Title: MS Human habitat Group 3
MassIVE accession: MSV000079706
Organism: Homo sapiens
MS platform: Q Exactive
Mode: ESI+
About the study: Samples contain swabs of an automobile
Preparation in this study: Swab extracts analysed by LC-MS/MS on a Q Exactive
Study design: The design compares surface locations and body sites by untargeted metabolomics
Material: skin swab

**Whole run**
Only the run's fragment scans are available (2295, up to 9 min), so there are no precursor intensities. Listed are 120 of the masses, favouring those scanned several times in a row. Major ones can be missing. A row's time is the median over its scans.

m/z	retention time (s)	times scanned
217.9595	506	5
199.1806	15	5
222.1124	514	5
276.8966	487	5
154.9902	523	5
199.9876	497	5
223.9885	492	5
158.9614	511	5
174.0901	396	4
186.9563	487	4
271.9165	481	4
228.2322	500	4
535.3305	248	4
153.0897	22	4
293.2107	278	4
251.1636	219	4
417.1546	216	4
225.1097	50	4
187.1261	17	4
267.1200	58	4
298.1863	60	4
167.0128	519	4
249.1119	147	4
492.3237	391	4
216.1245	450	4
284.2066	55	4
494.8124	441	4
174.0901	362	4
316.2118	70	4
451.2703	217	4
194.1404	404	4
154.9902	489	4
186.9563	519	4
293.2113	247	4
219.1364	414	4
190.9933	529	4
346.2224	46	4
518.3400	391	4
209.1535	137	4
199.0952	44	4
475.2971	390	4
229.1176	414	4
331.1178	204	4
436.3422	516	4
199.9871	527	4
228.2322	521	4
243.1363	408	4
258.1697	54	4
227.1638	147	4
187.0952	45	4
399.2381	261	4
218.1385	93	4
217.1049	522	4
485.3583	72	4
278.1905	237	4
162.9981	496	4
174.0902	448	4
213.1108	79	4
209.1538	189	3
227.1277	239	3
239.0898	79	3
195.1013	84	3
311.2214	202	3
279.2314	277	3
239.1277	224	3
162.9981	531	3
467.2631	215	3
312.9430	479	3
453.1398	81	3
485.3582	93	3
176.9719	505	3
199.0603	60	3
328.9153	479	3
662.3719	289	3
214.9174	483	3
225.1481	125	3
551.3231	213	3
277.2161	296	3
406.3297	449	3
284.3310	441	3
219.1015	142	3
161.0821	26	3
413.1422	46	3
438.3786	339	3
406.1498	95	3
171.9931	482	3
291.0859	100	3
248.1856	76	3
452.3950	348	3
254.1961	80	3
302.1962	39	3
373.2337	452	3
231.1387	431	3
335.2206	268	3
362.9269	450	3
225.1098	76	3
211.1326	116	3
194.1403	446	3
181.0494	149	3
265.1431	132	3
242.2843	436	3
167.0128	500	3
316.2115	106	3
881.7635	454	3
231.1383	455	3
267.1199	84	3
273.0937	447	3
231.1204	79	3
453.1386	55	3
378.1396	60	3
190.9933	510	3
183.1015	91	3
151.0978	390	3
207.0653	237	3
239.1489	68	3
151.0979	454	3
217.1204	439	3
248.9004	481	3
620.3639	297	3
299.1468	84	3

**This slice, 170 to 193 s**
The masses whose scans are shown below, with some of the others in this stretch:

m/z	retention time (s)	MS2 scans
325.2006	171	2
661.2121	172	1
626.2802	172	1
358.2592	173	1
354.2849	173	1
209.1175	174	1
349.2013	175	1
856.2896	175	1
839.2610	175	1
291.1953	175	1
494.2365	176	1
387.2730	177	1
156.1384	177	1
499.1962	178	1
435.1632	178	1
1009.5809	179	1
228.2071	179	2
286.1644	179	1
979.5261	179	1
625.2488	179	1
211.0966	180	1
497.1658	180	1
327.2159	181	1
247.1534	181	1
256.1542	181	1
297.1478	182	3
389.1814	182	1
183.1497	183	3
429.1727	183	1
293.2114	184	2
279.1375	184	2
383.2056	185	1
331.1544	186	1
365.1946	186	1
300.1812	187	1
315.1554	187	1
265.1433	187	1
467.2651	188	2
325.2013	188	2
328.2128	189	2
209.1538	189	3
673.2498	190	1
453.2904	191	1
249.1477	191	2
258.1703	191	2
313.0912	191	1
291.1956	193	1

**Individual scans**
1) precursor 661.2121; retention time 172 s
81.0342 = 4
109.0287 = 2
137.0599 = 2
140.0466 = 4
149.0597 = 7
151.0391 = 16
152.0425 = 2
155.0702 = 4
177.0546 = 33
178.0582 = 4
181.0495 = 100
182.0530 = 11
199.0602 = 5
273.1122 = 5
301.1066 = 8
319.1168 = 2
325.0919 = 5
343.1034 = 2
Composition C32H37O15+; not identified further.
Peaks: 325.0919 C15H17O8+ | 301.1066 C17H17O5+ | 273.1122 C16H17O4+ | 199.0602 C9H11O5+ | 181.0495 C9H9O4+ | 177.0546 C10H9O3+ | 151.0391 C8H7O3+ | 149.0597 C9H9O2+ | 81.0342 C5H5O+

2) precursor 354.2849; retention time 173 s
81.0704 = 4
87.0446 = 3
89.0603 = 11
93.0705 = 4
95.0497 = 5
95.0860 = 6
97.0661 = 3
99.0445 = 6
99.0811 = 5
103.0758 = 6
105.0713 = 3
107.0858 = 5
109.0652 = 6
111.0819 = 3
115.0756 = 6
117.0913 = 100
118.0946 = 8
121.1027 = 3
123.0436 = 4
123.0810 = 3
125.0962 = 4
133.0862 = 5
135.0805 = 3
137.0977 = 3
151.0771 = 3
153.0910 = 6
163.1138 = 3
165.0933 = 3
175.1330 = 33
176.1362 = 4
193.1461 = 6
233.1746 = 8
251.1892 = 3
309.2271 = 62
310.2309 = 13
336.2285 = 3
C17H40NO6+; most likely C17H36O6 as [M+NH4]+. No structure assigned.
Structure candidates for C17H36O6 [M+NH4]+, most likely first: CCOCC(C)OCC(C)OCC(C)OCC(C)OCC(C)O, p=17% | CCOC(C)COC(C)COC(C)COC(C)COC(C)CO, p=5% | not listed, p=78%
Peaks: 309.2271 C15H33O6+ (C2H7N lost) | 175.1330 C9H19O3+ | 153.0910 C9H13O2+ | 133.0862 C6H13O3+ | 117.0913 C6H13O2+ | 115.0756 C6H11O2+ | 109.0652 C7H9O+ | 107.0858 C8H11+ | 103.0758 C5H11O2+ | 99.0811 C6H11O+ | 99.0445 C5H7O2+ | 95.0860 C7H11+ | 95.0497 C6H7O+ | 89.0603 C4H9O2+

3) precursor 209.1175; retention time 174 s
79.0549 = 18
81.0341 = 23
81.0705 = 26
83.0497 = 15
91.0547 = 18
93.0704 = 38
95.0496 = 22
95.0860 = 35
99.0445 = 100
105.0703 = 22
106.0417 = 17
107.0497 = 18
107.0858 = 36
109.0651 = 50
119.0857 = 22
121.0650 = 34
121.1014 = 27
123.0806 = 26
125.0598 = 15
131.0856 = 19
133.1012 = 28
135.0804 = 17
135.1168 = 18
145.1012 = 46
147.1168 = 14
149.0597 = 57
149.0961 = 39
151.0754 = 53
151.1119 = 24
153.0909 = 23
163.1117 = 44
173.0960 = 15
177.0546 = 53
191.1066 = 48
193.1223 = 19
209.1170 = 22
Composition C12H17O3+; not identified further.
Peaks: 209.1170 precursor | 191.1066 C12H15O2+ (H2O lost) | 173.0960 C12H13O+ (2 H2O lost) | 163.1117 C11H15O+ (CH2O2 lost) | 153.0909 C9H13O2+ (C3H4O lost) | 151.1119 C10H15O+ (C2H2O2 lost) | 151.0754 C9H11O2+ (C3H6O lost) | 149.0961 C10H13O+ (C2H4O2 lost) | 149.0597 C9H9O2+ (C3H8O lost) | 147.1168 C11H15+ (CH2O3 lost) | 145.1012 C11H13+ (CH2O2 + H2O lost) | 135.1168 C10H15+ (C2H2O3 lost) | 133.1012 C10H13+ (C2H4O3 lost) | 131.0856 C10H11+ (C2H6O3 lost) | 125.0598 C7H9O2+ (C5H8O lost) | 121.1014 C9H13+ (C3H4O3 lost) | 121.0650 C8H9O+ (C4H8O2 lost) | 119.0857 C9H11+ (C3H6O3 lost) | 109.0651 C7H9O+ | 107.0858 C8H11+ | 107.0497 C7H7O+ | 106.0417 C7H6O+• | 105.0703 C8H9+ | 99.0445 C5H7O2+ | 95.0860 C7H11+ | 95.0496 C6H7O+ | 93.0704 C7H9+ | 91.0547 C7H7+ | 83.0497 C5H7O+ | 81.0705 C6H9+ | 81.0341 C5H5O+ | 79.0549 C6H7+

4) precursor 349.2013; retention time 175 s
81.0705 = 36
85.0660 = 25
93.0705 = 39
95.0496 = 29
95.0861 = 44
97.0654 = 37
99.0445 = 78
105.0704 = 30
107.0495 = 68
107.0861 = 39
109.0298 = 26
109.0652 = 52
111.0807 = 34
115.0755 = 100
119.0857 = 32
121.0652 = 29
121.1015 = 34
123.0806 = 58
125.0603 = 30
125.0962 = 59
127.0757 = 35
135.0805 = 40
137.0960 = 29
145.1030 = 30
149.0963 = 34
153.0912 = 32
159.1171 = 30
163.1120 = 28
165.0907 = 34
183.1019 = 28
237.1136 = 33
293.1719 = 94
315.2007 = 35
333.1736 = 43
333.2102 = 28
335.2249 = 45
C20H29O5+; most likely C20H28O5 as [M+H]+. No structure assigned. This scan alone may not settle the call.
Peaks: 183.1019 C10H15O3+ | 165.0907 C10H13O2+ | 163.1120 C11H15O+ | 159.1171 C12H15+ | 153.0912 C9H13O2+ | 149.0963 C10H13O+ | 137.0960 C9H13O+ | 127.0757 C7H11O2+ | 125.0603 C7H9O2+ | 121.1015 C9H13+ | 121.0652 C8H9O+ | 119.0857 C9H11+ | 115.0755 C6H11O2+ | 111.0807 C7H11O+ | 109.0652 C7H9O+ | 107.0861 C8H11+ | 107.0495 C7H7O+ | 105.0704 C8H9+ | 99.0445 C5H7O2+ | 97.0654 C6H9O+ | 95.0861 C7H11+ | 95.0496 C6H7O+ | 93.0705 C7H9+ | 81.0705 C6H9+

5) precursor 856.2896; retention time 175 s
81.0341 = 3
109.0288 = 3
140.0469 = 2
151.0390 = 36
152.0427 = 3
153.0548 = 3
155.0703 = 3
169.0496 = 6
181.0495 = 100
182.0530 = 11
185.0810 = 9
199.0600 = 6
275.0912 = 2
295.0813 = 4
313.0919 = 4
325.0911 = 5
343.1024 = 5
C38H50NO21+; most likely C38H46O21 as [M+NH4]+. No structure assigned. Likely class: Tannins.
Structure candidates for C38H46O21 [M+NH4]+, most likely first: COc1cc(C(=O)OCC2OC(Oc3cc(OC)c(OC)c(OC)c3)C(O)C(O)C2O)ccc1OC1OC(COC(=O)c2cc(OC)c(O)c(OC)c2)C(O)C(O)C1O (in silico), p=11% | not listed, p=89%
Peaks: 343.1024 C15H19O9+ | 325.0911 C15H17O8+ | 313.0919 C14H17O8+ | 295.0813 C14H15O7+ | 199.0600 C9H11O5+ | 185.0810 C9H13O4+ | 181.0495 C9H9O4+ | 169.0496 C8H9O4+ | 151.0390 C8H7O3+

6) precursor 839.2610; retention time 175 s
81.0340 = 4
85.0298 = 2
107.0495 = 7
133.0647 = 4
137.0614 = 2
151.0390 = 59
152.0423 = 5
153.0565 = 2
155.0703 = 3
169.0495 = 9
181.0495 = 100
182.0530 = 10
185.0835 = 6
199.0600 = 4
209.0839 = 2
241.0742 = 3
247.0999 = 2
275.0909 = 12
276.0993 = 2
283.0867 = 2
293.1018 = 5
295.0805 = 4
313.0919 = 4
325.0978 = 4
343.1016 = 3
Appears at about the same time as scan 5, and the two masses fit one molecule, C38H46O21, as [M+NH4]+ there and [M+H]+ here. The ion is then C38H47O21+.
Peaks: 313.0919 C14H17O8+ | 295.0805 C14H15O7+ | 293.1018 C15H17O6+ | 275.0909 C15H15O5+ | 199.0600 C9H11O5+ | 181.0495 C9H9O4+ | 169.0495 C8H9O4+ | 151.0390 C8H7O3+ | 133.0647 C9H9O+ | 107.0495 C7H7O+

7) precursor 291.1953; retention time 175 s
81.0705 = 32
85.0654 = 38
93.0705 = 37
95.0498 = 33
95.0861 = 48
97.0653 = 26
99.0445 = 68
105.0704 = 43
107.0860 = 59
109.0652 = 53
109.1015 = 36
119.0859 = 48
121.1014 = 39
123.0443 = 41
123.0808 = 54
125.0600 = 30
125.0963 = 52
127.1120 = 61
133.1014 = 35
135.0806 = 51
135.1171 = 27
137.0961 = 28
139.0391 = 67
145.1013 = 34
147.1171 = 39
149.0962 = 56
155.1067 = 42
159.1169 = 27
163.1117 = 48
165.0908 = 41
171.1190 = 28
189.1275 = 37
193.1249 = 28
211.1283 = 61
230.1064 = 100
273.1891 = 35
By mass alone: 163.1117 C11H15O+, 159.1169 C12H15+, 155.1067 C9H15O2+, 149.0962 C10H13O+, 147.1171 C11H15+, 145.1013 C11H13+, 139.0391 C7H7O3+, 137.0961 C9H13O+, 135.1171 C10H15+, 133.1014 C10H13+, 127.1120 C8H15O+, 125.0600 C7H9O2+, 123.0443 C7H7O2+, 121.1014 C9H13+, 119.0859 C9H11+, 109.1015 C8H13+, 109.0652 C7H9O+, 107.0860 C8H11+, 105.0704 C8H9+, 99.0445 C5H7O2+, 97.0653 C6H9O+, 95.0861 C7H11+, 95.0498 C6H7O+, 93.0705 C7H9+, 85.0654 C5H9O+, 81.0705 C6H9+. No formula scored well. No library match.

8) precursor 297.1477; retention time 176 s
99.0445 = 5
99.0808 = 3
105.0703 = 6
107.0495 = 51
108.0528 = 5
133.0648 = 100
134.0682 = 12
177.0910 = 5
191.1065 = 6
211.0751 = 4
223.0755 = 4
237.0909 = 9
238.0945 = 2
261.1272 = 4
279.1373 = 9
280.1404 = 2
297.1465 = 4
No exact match. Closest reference: Enterolactone, O=C1OCC(Cc2cccc(O)c2)C1Cc1cccc(O)c1 ([M+H-H2O]+ 281.1172), shifted by +16.0313 (+CH4). (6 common, 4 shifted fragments) Ion formula C19H21O3+. The link is tentative.
Peaks: 297.1465 precursor | 279.1373 C19H19O2+ (H2O lost) | 261.1272 C19H17O+ (2 H2O lost) | 133.0648 C9H9O+ | 107.0495 C7H7O+ | 105.0703 C8H9+

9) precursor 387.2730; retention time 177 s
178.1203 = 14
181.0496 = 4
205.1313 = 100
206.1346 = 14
Composition C20H36N4NaO2+; not identified further.
Peaks: 205.1313 C10H18N2NaO+ | 178.1203 C9H17NNaO+

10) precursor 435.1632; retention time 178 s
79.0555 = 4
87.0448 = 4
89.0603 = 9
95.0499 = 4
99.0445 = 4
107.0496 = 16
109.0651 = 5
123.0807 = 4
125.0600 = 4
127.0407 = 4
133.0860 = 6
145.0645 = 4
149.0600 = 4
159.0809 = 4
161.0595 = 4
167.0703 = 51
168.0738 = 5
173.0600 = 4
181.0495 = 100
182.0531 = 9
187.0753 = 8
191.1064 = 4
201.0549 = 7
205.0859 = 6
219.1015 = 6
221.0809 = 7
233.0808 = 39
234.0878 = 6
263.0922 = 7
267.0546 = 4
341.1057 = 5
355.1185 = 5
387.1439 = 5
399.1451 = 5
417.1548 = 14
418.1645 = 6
C22H27O9+; most likely C22H26O9 as [M+H]+. No structure assigned. Likely class: Furanoid lignans.
Structure candidates for C22H26O9 [M+H]+, most likely first: Ciwujiatone, COc1cc(C(=O)C2COC(c3cc(OC)c(O)c(OC)c3)C2CO)cc(OC)c1O, p=49% | not listed, p=51%
Peaks: 417.1548 C22H25O8+ (H2O lost) | 399.1451 C22H23O7+ (2 H2O lost) | 387.1439 C21H23O7+ (CH4O2 lost) | 355.1185 C20H19O6+ | 263.0922 C14H15O5+ | 233.0808 C13H13O4+ | 221.0809 C12H13O4+ | 219.1015 C13H15O3+ | 205.0859 C12H13O3+ | 201.0549 C12H9O3+ | 191.1064 C12H15O2+ | 187.0753 C12H11O2+ | 181.0495 C9H9O4+ | 173.0600 C11H9O2+ | 167.0703 C9H11O3+ | 149.0600 C9H9O2+ | 145.0645 C10H9O+ | 133.0860 C6H13O3+ | 125.0600 C7H9O2+ | 109.0651 C7H9O+ | 107.0496 C7H7O+ | 89.0603 C4H9O2+

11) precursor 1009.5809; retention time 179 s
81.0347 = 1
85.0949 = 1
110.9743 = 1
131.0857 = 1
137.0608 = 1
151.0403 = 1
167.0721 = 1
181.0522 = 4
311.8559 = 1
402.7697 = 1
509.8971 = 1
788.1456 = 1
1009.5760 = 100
Tentative composition C44H90NaO23+. Another ion of the same compound would help confirm this.

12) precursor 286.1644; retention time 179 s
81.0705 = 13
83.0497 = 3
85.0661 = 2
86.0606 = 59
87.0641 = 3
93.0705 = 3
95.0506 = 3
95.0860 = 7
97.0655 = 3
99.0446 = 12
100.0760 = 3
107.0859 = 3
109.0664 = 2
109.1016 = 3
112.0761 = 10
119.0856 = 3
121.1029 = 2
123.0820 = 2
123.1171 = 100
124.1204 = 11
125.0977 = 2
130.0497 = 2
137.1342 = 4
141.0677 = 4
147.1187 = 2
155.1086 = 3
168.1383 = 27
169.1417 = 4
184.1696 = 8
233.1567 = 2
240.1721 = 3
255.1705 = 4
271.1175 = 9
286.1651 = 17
C14H24NO5+; most likely C14H23NO5 as [M+H]+. No structure assigned.
Structure candidates for C14H23NO5 [M+H]+, most likely first: CC1(C)CC(OC(=O)CCC(=O)O)CC(C)(C)N1C=O (in silico), p=21% | not listed, p=79%
Peaks: 286.1651 precursor | 184.1696 C11H22NO+ | 168.1383 C10H18NO+ | 123.1171 C9H15+ | 112.0761 C6H10NO+ | 99.0446 C5H7O2+ | 95.0860 C7H11+ | 86.0606 C4H8NO+ | 81.0705 C6H9+

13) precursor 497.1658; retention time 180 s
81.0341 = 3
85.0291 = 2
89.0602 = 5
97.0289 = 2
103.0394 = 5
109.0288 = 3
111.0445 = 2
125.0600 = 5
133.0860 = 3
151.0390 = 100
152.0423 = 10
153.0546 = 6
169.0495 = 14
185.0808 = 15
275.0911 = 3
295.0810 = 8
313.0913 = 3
Composition C23H29O12+; not identified further.
Peaks: 295.0810 C14H15O7+ | 185.0808 C9H13O4+ | 169.0495 C8H9O4+ | 153.0546 C8H9O3+ | 151.0390 C8H7O3+ | 125.0600 C7H9O2+ | 103.0394 C4H7O3+ | 89.0602 C4H9O2+

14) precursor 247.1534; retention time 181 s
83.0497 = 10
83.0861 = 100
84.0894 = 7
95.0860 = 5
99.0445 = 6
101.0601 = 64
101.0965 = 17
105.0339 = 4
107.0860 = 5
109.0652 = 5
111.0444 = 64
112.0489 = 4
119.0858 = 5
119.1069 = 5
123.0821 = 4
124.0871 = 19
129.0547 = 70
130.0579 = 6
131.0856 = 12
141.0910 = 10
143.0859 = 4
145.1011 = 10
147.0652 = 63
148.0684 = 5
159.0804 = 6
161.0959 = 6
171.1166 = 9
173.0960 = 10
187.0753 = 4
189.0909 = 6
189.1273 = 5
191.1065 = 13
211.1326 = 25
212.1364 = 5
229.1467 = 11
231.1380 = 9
C12H23O5+; most likely C12H22O5 as [M+H]+. No structure assigned.
Structure candidates for C12H22O5 [M+H]+, most likely first: 6-(6-hydroxyhexoxy)-6-oxohexanoic acid, O=C(O)CCCCC(=O)OCCCCCCO (in silico), p=6% | 6-(3-hydroxyhexoxy)-6-oxohexanoic acid, CCCC(O)CCOC(=O)CCCCC(=O)O, p=6% | 6-(4-hydroxyhexoxy)-6-oxohexanoic acid, CCC(O)CCCOC(=O)CCCCC(=O)O, p=4% | 6-(2-hydroxyhexoxy)-6-oxohexanoic acid, CCCCC(O)COC(=O)CCCCC(=O)O, p=4% | not listed, p=80%
Peaks: 211.1326 C12H19O3+ (2 H2O lost) | 161.0959 C11H13O+ | 159.0804 C11H11O+ | 147.0652 C6H11O4+ | 145.1011 C11H13+ | 143.0859 C11H11+ | 141.0910 C8H13O2+ | 131.0856 C10H11+ | 129.0547 C6H9O3+ | 119.1069 C6H15O2+ | 119.0858 C9H11+ | 111.0444 C6H7O2+ | 109.0652 C7H9O+ | 107.0860 C8H11+ | 105.0339 C7H5O+ | 101.0965 C6H13O+ | 101.0601 C5H9O2+ | 99.0445 C5H7O2+ | 95.0860 C7H11+ | 83.0861 C6H11+ | 83.0497 C5H7O+

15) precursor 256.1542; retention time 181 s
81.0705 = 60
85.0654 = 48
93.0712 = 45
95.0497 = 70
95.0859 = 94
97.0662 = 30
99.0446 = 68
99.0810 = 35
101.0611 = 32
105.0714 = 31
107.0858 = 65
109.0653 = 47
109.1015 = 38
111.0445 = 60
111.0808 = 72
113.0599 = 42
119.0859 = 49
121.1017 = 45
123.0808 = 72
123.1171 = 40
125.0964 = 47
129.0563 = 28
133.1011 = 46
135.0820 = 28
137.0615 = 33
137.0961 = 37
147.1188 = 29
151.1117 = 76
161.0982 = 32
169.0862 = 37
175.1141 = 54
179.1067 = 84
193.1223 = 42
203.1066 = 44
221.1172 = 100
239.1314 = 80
C13H22NO4+; most likely C13H18O4 as [M+NH4]+. No structure assigned.
Peaks: 221.1172 C13H17O3+ (H2O + NH3 lost) | 203.1066 C13H15O2+ (2 H2O + NH3 lost) | 193.1223 C12H17O2+ (CH5NO2 lost) | 179.1067 C11H15O2+ (C2H7NO2 lost) | 169.0862 C9H13O3+ (C4H9NO lost) | 151.1117 C10H15O+ | 137.0961 C9H13O+ | 133.1011 C10H13+ | 123.1171 C9H15+ | 121.1017 C9H13+ | 119.0859 C9H11+ | 113.0599 C6H9O2+ | 111.0808 C7H11O+ | 111.0445 C6H7O2+ | 109.1015 C8H13+ | 109.0653 C7H9O+ | 107.0858 C8H11+ | 99.0810 C6H11O+ | 99.0446 C5H7O2+ | 95.0859 C7H11+ | 95.0497 C6H7O+ | 85.0654 C5H9O+ | 81.0705 C6H9+

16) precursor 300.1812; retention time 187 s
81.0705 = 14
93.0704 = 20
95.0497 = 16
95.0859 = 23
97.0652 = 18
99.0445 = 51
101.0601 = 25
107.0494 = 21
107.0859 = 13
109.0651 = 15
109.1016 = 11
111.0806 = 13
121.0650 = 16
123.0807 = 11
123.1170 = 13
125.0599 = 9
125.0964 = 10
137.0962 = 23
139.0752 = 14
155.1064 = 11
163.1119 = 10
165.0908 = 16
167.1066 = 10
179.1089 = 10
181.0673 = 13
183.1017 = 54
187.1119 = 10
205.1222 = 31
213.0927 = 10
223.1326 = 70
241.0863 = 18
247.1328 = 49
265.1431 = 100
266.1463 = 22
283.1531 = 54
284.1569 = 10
C15H26NO5+; most likely C15H22O5 as [M+NH4]+. No structure assigned.
Peaks: 283.1531 C15H23O5+ (NH3 lost) | 265.1431 C15H21O4+ (H2O + NH3 lost) | 247.1328 C15H19O3+ (2 H2O + NH3 lost) | 223.1326 C13H19O3+ (C2H7NO2 lost) | 205.1222 C13H17O2+ | 187.1119 C13H15O+ | 183.1017 C10H15O3+ | 167.1066 C10H15O2+ | 165.0908 C10H13O2+ | 163.1119 C11H15O+ | 155.1064 C9H15O2+ | 139.0752 C8H11O2+ | 137.0962 C9H13O+ | 125.0599 C7H9O2+ | 123.1170 C9H15+ | 121.0650 C8H9O+ | 111.0806 C7H11O+ | 109.1016 C8H13+ | 109.0651 C7H9O+ | 107.0859 C8H11+ | 107.0494 C7H7O+ | 101.0601 C5H9O2+ | 99.0445 C5H7O2+ | 97.0652 C6H9O+ | 95.0859 C7H11+ | 95.0497 C6H7O+ | 93.0704 C7H9+ | 81.0705 C6H9+

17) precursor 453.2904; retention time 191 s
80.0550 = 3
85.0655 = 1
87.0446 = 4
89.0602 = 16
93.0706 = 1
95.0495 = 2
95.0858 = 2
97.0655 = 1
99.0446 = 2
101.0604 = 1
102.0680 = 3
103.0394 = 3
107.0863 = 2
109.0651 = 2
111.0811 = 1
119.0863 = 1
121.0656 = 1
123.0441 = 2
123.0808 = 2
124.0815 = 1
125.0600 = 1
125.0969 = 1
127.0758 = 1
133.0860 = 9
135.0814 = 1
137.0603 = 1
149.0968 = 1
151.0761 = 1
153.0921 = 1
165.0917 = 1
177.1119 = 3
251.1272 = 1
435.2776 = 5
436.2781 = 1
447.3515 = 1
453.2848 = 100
By mass alone: 165.0917 C10H13O2+, 151.0761 C9H11O2+, 149.0968 C10H13O+, 137.0603 C8H9O2+, 133.0860 C6H13O3+, 127.0758 C7H11O2+, 125.0600 C7H9O2+, 123.0441 C7H7O2+, 121.0656 C8H9O+, 119.0863 C9H11+, 111.0811 C7H11O+, 109.0651 C7H9O+, 107.0863 C8H11+, 103.0394 C4H7O3+, 101.0604 C5H9O2+, 99.0446 C5H7O2+, 97.0655 C6H9O+, 95.0858 C7H11+, 95.0495 C6H7O+, 93.0706 C7H9+, 89.0602 C4H9O2+, 87.0446 C4H7O2+, 85.0655 C5H9O+. Often a marker: 133.0860 (polyethylene glycol unit), 89.0602 (polyethylene glycol unit); isomers are possible. No formula scored well. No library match.

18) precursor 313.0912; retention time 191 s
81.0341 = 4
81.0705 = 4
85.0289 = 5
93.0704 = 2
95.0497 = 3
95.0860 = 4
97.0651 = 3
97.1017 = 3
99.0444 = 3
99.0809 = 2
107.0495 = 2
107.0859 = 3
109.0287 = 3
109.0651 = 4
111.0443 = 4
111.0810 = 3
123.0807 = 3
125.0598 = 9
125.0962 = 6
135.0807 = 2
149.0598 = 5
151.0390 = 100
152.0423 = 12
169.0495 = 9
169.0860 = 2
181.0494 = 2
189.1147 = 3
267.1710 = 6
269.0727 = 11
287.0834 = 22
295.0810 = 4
Composition C14H17O8+; not identified further.
Peaks: 169.0495 C8H9O4+ | 151.0390 C8H7O3+ | 149.0598 C9H9O2+ | 125.0598 C7H9O2+ | 111.0443 C6H7O2+ | 109.0651 C7H9O+ | 85.0289 C4H5O2+

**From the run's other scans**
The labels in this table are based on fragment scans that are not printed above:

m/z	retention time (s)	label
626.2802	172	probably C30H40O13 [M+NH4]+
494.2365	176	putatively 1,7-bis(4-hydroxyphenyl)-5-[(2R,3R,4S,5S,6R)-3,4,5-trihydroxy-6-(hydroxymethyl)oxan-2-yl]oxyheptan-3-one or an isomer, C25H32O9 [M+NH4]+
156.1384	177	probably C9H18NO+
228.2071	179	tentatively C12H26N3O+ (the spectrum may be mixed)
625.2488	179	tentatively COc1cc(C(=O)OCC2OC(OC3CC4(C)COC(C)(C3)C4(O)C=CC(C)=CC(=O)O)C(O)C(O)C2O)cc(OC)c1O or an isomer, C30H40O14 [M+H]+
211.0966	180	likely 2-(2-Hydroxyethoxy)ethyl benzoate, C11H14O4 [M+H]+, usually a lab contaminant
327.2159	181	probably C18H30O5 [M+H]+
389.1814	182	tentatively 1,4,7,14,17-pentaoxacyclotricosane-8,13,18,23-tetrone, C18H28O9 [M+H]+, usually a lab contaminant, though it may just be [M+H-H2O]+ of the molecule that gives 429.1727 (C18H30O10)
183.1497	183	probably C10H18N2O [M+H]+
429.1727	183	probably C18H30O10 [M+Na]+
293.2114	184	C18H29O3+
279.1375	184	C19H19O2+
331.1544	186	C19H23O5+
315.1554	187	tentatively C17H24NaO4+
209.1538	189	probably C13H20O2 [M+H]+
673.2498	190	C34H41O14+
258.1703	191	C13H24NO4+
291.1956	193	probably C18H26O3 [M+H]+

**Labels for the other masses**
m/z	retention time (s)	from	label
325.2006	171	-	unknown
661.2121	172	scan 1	C32H37O15+
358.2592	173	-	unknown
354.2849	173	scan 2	probably C17H36O6 [M+NH4]+
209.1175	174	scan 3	C12H17O3+
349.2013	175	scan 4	probably C20H28O5 [M+H]+
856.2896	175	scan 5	probably C38H46O21 [M+NH4]+
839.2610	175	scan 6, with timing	probably [M+H]+ of the molecule that gives 856.2896 (C38H46O21)
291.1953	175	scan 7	unknown
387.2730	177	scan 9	C20H36N4NaO2+
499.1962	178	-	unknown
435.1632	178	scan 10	probably C22H26O9 [M+H]+
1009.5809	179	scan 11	tentatively C44H90NaO23+
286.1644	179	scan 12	probably C14H23NO5 [M+H]+
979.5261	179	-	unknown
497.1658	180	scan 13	C23H29O12+
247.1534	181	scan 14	probably C12H22O5 [M+H]+
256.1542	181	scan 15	probably C13H18O4 [M+NH4]+
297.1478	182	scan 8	C19H21O3+
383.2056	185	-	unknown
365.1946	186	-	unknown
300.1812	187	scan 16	probably C15H22O5 [M+NH4]+
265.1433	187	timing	probably [M+H-H2O]+ of the molecule that gives 300.1812 (C15H22O5)
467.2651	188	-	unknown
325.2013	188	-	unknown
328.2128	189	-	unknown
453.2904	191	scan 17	unknown
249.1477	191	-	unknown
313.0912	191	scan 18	C14H17O8+

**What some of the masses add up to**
- At 175 s, 2 masses probably come from one molecule, C38H46O21: 856.2896 [M+NH4]+ and 839.2610 [M+H]+.
- At 187 s, 2 masses probably come from one molecule, C15H22O5: 300.1812 [M+NH4]+ and 265.1433 [M+H-H2O]+.